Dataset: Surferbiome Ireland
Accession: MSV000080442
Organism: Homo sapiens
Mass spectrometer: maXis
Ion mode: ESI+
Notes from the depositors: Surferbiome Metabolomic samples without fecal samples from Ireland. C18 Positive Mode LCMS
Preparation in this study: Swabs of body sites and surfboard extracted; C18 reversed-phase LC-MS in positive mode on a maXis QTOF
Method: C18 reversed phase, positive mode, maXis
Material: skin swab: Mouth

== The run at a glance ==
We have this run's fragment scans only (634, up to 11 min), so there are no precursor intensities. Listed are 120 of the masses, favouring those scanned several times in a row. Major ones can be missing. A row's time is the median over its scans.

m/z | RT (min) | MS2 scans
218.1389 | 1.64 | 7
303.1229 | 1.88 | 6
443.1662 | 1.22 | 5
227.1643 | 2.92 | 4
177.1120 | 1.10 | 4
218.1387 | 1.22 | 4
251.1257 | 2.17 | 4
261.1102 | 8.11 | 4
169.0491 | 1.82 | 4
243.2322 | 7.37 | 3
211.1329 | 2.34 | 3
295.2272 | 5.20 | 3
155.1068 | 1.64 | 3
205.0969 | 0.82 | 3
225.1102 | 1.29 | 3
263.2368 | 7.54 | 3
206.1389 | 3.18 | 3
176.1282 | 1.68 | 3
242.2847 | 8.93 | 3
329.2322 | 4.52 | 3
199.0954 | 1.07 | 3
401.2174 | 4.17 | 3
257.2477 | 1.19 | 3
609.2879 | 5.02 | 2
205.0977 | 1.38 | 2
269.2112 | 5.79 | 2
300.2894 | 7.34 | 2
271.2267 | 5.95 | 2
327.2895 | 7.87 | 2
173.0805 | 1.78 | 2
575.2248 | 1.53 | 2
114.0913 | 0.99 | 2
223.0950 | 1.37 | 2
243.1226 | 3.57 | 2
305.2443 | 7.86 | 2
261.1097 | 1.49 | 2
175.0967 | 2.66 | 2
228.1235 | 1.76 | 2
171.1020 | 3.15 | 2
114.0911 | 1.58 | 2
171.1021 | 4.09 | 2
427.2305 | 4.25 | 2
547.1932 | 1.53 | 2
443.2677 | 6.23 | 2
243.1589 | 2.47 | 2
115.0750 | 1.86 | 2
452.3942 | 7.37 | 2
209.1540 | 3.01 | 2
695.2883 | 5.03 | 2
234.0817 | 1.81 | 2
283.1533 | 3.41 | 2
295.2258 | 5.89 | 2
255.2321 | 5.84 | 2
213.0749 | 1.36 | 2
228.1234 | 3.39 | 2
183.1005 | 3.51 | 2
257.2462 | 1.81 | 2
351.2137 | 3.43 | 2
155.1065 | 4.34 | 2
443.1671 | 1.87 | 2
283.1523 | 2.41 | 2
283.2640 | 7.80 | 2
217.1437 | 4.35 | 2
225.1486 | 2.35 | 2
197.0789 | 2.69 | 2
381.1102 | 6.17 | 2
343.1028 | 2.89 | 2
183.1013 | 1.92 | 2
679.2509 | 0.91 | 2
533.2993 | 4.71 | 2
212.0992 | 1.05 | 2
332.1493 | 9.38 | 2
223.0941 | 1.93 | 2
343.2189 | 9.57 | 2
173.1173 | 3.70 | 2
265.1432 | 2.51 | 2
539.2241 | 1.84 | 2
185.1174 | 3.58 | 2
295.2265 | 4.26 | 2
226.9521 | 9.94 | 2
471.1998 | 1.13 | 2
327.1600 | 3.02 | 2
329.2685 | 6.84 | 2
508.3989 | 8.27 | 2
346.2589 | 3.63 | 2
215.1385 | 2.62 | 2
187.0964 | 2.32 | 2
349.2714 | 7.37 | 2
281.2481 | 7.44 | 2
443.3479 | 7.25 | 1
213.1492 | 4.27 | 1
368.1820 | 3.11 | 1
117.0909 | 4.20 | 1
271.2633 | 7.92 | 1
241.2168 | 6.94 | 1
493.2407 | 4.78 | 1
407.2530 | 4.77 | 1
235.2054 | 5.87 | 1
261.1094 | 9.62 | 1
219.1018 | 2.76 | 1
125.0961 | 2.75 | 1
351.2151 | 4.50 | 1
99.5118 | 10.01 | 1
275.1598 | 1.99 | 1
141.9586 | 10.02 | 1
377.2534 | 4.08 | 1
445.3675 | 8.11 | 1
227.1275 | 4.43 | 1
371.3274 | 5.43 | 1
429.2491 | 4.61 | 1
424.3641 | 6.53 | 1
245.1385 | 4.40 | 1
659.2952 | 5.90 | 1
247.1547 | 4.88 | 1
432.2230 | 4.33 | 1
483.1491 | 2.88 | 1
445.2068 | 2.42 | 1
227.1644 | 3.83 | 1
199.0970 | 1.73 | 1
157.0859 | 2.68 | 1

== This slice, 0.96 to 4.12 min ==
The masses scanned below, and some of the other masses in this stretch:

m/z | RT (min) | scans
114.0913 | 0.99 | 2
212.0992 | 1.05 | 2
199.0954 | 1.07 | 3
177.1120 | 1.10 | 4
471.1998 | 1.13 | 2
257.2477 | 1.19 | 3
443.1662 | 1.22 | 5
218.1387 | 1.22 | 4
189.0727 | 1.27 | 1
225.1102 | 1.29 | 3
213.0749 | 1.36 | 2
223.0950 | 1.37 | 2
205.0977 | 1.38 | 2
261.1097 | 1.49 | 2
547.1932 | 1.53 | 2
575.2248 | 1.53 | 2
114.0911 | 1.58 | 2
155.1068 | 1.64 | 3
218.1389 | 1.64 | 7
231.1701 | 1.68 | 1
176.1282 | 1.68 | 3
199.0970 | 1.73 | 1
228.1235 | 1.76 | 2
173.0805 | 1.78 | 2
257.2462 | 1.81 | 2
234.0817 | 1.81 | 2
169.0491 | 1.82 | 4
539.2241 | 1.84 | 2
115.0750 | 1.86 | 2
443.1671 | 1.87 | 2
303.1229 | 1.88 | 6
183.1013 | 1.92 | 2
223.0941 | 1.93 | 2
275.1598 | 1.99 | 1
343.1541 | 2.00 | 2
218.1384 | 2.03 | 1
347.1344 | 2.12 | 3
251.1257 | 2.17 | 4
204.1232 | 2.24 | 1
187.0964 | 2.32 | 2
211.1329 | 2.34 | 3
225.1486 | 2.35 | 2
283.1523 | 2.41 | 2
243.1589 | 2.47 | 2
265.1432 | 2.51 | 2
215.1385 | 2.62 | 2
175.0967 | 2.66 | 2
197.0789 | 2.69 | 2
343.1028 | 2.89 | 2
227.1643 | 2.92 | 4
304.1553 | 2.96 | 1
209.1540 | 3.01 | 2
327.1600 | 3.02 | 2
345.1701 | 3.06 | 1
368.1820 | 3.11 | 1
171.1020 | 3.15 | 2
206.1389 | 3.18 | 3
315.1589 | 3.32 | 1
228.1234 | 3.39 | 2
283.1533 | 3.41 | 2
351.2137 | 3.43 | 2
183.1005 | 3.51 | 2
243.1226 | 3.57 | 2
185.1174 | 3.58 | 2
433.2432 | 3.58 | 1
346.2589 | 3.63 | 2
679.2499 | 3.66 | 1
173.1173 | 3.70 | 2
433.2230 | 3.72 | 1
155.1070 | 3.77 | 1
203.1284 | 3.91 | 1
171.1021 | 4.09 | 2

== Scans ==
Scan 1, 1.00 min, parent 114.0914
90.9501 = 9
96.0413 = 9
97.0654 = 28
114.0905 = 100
The ion is C6H12NO+.
Annotated peaks: 97.0654 C6H9O+; 114.0905 C6H12NO+ (precursor)

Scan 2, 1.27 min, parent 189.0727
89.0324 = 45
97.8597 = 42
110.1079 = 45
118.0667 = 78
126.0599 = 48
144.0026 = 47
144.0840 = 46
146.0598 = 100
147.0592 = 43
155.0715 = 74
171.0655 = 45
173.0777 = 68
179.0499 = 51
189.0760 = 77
No confident match or formula.

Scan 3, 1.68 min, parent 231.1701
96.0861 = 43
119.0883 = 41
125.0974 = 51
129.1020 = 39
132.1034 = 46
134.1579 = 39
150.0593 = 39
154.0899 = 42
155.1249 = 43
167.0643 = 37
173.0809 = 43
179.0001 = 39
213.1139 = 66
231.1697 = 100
Tentative composition C11H23N2O3+. This scan alone may not settle the call. Much of the strong signal is not assigned to this ion.

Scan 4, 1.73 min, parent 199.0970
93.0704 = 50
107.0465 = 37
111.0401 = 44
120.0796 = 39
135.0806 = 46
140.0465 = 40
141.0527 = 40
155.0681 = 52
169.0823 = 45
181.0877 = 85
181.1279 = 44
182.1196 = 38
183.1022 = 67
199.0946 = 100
Precursor loses CH2O2 + H2O to 135.0806. Low-mass fragments fit 93.0704 C7H9+.

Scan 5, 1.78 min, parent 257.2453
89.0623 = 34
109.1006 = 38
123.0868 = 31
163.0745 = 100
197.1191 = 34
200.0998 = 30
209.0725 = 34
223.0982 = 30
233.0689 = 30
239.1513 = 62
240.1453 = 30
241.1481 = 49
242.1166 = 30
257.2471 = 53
No annotation.

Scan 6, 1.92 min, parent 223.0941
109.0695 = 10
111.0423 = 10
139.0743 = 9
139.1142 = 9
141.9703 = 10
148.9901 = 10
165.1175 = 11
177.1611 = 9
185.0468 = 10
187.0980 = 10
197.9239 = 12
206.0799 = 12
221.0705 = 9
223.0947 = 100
Tentative composition C10H16NaO4+. This scan alone may not settle the call.

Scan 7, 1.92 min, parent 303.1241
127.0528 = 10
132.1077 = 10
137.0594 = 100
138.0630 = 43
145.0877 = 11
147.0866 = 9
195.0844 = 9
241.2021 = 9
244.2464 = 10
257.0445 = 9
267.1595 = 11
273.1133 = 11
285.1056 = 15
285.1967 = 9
Tentative composition C17H19O5+.
Annotated peaks: 137.0594 C8H9O2+; 273.1133 C16H17O4+

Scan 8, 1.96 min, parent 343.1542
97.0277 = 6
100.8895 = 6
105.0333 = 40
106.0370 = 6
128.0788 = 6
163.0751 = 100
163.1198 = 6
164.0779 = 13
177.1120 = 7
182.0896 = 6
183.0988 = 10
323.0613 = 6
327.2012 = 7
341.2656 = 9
Likely Di(propylene glycol) dibenzoate, CC(COCC(C)OC(=O)c1ccccc1)OC(=O)c1ccccc1 or a close isomer (C20H22O5, [M+H]+). Likely class: Benzene and substituted derivatives.
Possible structures for C20H22O5 [M+H]+ (probability): 0.46 Di(propylene glycol) dibenzoate, CC(COCC(C)OC(=O)c1ccccc1)OC(=O)c1ccccc1; 0.09 2-(2-benzoyloxypropoxy)propyl benzoate, CC(COC(=O)c1ccccc1)OCC(C)OC(=O)c1ccccc1; 0.06 3-(3-benzoyloxypropoxy)propyl benzoate, O=C(OCCCOCCCOC(=O)c1ccccc1)c1ccccc1; 0.39 not listed
Annotated peaks: 97.0277 C5H5O2+; 105.0333 C7H5O+; 163.0751 C10H11O2+

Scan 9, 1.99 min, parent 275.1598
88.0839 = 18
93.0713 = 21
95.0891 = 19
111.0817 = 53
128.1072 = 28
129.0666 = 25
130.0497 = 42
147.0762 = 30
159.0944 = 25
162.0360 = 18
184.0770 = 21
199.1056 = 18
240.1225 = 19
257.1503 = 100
Precursor loses H2O + NH3 to 240.1225. Low-mass fragments fit 147.0762 C5H11N2O3+, 130.0497 C5H8NO3+.

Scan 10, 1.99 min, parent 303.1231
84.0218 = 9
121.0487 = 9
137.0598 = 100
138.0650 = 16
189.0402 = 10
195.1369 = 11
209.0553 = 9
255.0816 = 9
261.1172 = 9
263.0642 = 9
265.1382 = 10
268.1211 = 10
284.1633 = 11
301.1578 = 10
Tentative composition C17H19O5+.
Annotated peaks: 121.0487 C4H9O4+; 137.0598 C8H9O2+

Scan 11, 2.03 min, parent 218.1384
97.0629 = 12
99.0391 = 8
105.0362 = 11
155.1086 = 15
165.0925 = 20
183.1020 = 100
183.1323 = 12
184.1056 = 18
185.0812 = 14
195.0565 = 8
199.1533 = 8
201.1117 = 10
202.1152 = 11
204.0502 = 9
The ion is C10H20NO4+.

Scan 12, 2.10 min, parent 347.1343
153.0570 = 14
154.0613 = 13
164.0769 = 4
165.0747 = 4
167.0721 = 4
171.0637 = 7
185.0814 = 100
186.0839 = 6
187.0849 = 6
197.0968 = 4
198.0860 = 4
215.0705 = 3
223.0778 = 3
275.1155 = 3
C15H23O9+; most likely C15H22O9 as [M+H]+. No structure assigned.
Annotated peaks: 165.0747 C6H13O5+; 185.0814 C9H13O4+; 197.0968 C14H13O+

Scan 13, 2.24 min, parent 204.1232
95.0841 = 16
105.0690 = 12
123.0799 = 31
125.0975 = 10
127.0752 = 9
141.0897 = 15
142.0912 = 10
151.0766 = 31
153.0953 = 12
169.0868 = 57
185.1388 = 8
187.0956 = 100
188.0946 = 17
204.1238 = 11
The ion is C9H18NO4+.
Annotated peaks: 105.0690 C8H9+; 123.0799 C8H11O+; 127.0752 C7H11O2+; 169.0868 C9H13O3+; 187.0956 C9H15O4+; 204.1238 C9H18NO4+ (precursor)

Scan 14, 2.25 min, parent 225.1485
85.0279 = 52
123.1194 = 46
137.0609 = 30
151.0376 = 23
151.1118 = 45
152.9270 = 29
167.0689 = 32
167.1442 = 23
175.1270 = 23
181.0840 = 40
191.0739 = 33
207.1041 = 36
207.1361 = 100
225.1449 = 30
The ion is C13H21O3+. This scan alone may not settle the call. Much of the strong signal is not assigned to this ion.

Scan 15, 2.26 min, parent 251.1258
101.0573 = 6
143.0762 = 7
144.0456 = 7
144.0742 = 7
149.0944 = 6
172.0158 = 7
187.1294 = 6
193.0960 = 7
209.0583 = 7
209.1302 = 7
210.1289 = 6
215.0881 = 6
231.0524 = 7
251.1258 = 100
Tentative composition C12H20NaO4+. This scan alone may not settle the call.

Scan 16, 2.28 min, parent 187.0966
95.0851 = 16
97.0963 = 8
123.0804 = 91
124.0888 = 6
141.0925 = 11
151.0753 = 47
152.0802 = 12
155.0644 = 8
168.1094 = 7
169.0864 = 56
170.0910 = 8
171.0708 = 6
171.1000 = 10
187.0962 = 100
C9H15O4+; most likely C9H14O4 as [M+H]+. No structure assigned. This scan alone may not settle the call.
Possible structures for C9H14O4 [M+H]+ (probability): 0.16 dihydroaspyrone, CC(O)CC1=CC(O)C(C)OC1=O; 0.03 Jioglutolide, CC1(O)CC(O)C2CC(=O)OCC21; 0.03 2-(1-hydroxyethyl)-4-(2-hydroxypropyl)-2H-furan-5-one, CC(O)CC1=CC(C(C)O)OC1=O; 0.78 not listed
Annotated peaks: 95.0851 C7H11+; 123.0804 C8H11O+; 151.0753 C9H11O2+; 169.0864 C9H13O3+; 187.0962 C9H15O4+ (precursor)

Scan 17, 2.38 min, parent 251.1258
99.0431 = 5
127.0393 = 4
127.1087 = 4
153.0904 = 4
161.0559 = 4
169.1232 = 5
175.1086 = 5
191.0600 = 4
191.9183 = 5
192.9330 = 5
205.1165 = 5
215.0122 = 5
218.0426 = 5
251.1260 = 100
The ion is C12H20NaO4+. This ion alone may not settle the call.

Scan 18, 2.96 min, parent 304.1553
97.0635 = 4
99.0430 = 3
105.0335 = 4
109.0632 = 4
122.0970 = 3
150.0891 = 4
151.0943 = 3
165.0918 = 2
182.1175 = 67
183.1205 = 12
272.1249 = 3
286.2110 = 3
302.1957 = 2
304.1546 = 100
[M+H]+ of C17H21NO4; best candidate, uncertain: Cocaine, COC(=O)C1C(OC(=O)c2ccccc2)CC2CCC1N2C. Likely class: Benzene and substituted derivatives.
Possible structures for C17H21NO4 [M+H]+ (probability): 0.56 Cocaine, COC(=O)C1C(OC(=O)c2ccccc2)CC2CCC1N2C; 0.22 CCOC(=O)C1C2CCC(CC1OC(=O)c1ccccc1)N2; 0.06 COC(=O)C1CC(OC(=O)c2ccccc2)C2CCC1N2C; 0.16 not listed
Annotated peaks: 99.0430 C5H7O2+; 105.0335 C7H5O+; 122.0970 C8H12N+; 182.1175 C10H16NO2+; 304.1546 C17H22NO4+ (precursor)

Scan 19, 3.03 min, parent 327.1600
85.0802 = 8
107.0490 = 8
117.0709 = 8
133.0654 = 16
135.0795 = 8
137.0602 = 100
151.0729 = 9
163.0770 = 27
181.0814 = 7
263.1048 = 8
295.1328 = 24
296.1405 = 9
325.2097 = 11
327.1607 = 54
The ion is C20H23O4+.
Possible structures for C20H26O6 [M+H-2H2O]+ (probability): 0.24 Secoisolariciresinol, COc1cc(CC(CO)C(CO)Cc2ccc(O)c(OC)c2)ccc1O; 0.76 not listed
Annotated peaks: 107.0490 C7H7O+; 117.0709 C9H9+; 133.0654 C9H9O+; 135.0795 C9H11O+; 137.0602 C8H9O2+; 295.1328 C19H19O3+; 327.1607 C20H23O4+ (precursor)

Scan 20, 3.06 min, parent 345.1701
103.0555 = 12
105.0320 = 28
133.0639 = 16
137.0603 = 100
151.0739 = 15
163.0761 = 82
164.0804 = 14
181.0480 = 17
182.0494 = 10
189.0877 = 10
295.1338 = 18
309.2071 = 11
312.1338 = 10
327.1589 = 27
The ion is C20H25O5+.
Possible structures (probability): 0.19 Secoisolariciresinol, COc1cc(CC(CO)C(CO)Cc2ccc(O)c(OC)c2)ccc1O as [M+H-H2O]+; 0.10 3,4-Divanillyltetrahydrofuran, COc1cc(CC2COCC2Cc2ccc(O)c(OC)c2)ccc1O as [M+H]+; 0.71 not listed
Annotated peaks: 133.0639 C9H9O+; 137.0603 C8H9O2+; 163.0761 C10H11O2+; 295.1338 C19H19O3+; 327.1589 C20H23O4+

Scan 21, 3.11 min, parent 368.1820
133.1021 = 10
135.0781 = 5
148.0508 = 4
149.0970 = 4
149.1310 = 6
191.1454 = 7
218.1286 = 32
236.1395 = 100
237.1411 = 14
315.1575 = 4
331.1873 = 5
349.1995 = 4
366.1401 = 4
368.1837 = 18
C17H26N3O6+; most likely C17H25N3O6 as [M+H]+. No structure assigned. Likely class: Pyrimidine nucleosides.
Possible structures for C17H25N3O6 [M+H]+ (probability): 0.15 CCCCCC(O)c1cnc2ccn(C3OC(CO)C(O)C3O)c(=O)n12 (in silico); 0.85 not listed
Annotated peaks: 133.1021 C10H13+; 148.0508 C7H6N3O+; 218.1286 C12H16N3O+; 236.1395 C12H18N3O2+; 368.1837 C17H26N3O6+ (precursor)

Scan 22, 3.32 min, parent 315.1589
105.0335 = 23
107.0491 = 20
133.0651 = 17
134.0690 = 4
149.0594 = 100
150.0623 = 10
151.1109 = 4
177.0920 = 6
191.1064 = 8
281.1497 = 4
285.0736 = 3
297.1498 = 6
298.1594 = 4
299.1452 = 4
The ion is C19H23O4+. Likely class: Diarylheptanoids.
Annotated peaks: 105.0335 C7H5O+; 107.0491 C7H7O+; 133.0651 C9H9O+; 149.0594 C9H9O2+; 151.1109 C10H15O+; 177.0920 C11H13O2+; 191.1064 C12H15O2+; 297.1498 C19H21O3+

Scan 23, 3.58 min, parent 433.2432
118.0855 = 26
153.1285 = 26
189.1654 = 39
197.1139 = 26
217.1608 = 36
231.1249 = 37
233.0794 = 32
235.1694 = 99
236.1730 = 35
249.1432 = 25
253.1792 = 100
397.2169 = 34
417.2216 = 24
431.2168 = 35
Precursor loses C6H12O6 to 253.1792. Low-mass fragments fit 118.0855 C5H12NO2+.

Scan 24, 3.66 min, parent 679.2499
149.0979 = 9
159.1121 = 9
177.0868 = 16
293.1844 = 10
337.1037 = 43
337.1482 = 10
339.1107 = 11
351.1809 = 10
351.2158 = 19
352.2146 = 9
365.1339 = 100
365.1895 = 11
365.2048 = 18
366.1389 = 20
Unknown.

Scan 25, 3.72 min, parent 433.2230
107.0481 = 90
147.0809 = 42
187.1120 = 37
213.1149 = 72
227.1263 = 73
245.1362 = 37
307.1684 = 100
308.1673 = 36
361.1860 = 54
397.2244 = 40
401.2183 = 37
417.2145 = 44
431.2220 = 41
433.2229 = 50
The ion is C24H33O7+. This scan alone may not settle the call.

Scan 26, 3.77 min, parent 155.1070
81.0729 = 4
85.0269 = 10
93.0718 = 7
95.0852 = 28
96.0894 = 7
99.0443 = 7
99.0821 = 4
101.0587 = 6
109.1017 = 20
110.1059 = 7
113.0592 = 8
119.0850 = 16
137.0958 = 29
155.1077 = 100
C9H15O2+; most likely C9H14O2 as [M+H]+. No structure assigned. Likely class: Lactones.
Possible structures for C9H14O2 [M+H]+ (probability): 0.33 Octahydrocoumarin, trans-(-)-, O=C1CCC2CCCCC2O1; 0.18 5-pent-1-enyloxolan-2-one, CCCC=CC1CCC(=O)O1; 0.05 5-(3-methylbut-1-enyl)oxolan-2-one, CC(C)C=CC1CCC(=O)O1; 0.03 5-(2,2-dimethylcyclopropyl)oxolan-2-one, CC1(C)CC1C1CCC(=O)O1; 0.41 not listed
Annotated peaks: 95.0852 C7H11+; 99.0443 C5H7O2+; 101.0587 C5H9O2+; 109.1017 C8H13+; 113.0592 C6H9O2+; 119.0850 C9H11+; 137.0958 C9H13O+; 155.1077 C9H15O2+ (precursor)

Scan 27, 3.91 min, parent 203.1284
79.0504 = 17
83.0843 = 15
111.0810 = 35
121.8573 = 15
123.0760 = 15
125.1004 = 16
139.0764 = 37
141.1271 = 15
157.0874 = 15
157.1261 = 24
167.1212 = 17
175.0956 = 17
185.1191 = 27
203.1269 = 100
The ion is C10H19O4+.

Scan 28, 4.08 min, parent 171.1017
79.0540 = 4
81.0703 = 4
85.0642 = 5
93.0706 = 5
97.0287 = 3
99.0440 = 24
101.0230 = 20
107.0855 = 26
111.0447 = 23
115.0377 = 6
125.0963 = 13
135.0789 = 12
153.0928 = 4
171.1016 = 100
The ion is C9H15O3+.
Annotated peaks: 79.0540 C6H7+; 81.0703 C6H9+; 85.0642 C5H9O+; 93.0706 C7H9+; 97.0287 C5H5O2+; 99.0440 C5H7O2+; 101.0230 C4H5O3+; 107.0855 C8H11+; 111.0447 C6H7O2+; 125.0963 C8H13O+; 171.1016 C9H15O3+ (precursor)

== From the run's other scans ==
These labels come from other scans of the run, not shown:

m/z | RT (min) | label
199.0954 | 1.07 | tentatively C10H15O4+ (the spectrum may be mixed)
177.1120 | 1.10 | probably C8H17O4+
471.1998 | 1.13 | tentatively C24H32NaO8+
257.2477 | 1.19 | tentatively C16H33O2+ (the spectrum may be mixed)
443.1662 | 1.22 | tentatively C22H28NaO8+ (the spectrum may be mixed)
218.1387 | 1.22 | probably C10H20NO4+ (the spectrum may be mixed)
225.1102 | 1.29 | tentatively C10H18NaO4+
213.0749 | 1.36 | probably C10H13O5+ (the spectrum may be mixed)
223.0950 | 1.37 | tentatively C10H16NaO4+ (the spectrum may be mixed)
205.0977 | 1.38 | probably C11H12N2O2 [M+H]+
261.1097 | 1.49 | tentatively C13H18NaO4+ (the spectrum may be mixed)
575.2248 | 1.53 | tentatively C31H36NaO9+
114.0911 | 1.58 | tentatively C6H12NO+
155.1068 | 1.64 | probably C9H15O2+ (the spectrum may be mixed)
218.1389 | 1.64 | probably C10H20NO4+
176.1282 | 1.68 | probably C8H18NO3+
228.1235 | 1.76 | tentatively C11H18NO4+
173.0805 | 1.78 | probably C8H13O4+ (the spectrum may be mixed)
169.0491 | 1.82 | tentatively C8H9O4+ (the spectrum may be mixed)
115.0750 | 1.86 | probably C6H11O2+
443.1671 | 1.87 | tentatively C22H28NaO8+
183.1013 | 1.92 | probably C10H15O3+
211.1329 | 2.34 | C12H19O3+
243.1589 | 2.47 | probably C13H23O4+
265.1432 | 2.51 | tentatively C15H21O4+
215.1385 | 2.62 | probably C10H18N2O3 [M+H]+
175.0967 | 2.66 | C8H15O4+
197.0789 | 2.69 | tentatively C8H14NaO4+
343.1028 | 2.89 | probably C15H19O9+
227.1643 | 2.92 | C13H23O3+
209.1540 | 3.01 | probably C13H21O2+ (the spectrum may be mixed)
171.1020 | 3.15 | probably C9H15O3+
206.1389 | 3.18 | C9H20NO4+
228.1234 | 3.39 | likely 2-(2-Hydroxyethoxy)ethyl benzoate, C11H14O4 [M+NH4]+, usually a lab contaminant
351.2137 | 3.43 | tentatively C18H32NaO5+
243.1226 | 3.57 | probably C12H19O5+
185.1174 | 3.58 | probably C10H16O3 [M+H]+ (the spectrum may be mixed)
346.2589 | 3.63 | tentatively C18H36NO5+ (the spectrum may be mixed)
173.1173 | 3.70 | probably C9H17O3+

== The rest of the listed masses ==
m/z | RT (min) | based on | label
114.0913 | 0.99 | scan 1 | C6H12NO+
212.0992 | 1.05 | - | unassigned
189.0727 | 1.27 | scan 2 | unassigned
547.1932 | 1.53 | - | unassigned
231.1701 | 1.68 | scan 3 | tentatively C11H23N2O3+ (the spectrum may be mixed)
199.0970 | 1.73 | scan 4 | unassigned
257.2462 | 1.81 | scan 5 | unassigned
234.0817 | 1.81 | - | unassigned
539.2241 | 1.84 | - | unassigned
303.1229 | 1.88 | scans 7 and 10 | tentatively C17H19O5+
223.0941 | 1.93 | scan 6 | tentatively C10H16NaO4+
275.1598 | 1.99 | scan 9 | unassigned
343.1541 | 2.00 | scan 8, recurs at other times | likely Di(propylene glycol) dibenzoate or an isomer, C20H22O5 [M+H]+, usually a lab contaminant (perhaps background, or a peak's tail)
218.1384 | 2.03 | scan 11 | probably C10H20NO4+
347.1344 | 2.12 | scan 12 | probably C15H22O9 [M+H]+
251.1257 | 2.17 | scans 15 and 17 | tentatively C12H20NaO4+
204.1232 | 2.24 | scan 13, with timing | probably [M+NH4]+ of the molecule that gives 187.0964 (C9H14O4)
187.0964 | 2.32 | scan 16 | probably C9H14O4 [M+H]+
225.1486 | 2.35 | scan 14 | probably C13H21O3+ (the spectrum may be mixed)
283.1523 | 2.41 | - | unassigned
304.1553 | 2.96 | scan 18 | tentatively Cocaine, C17H21NO4 [M+H]+
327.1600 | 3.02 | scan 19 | C20H23O4+
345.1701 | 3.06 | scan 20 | C20H25O5+
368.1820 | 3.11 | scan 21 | probably C17H25N3O6 [M+H]+
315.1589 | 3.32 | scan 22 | C19H23O4+
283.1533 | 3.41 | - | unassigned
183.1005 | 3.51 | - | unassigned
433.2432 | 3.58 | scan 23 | unassigned
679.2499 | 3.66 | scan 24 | unassigned
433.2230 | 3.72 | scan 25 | probably C24H33O7+
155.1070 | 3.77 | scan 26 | probably C9H14O2 [M+H]+
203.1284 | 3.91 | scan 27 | probably C10H19O4+
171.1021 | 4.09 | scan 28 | C9H15O3+

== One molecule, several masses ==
- At 2.32 min, 2 masses probably come from one molecule, C9H14O4: 187.0964 [M+H]+ and 204.1232 [M+NH4]+.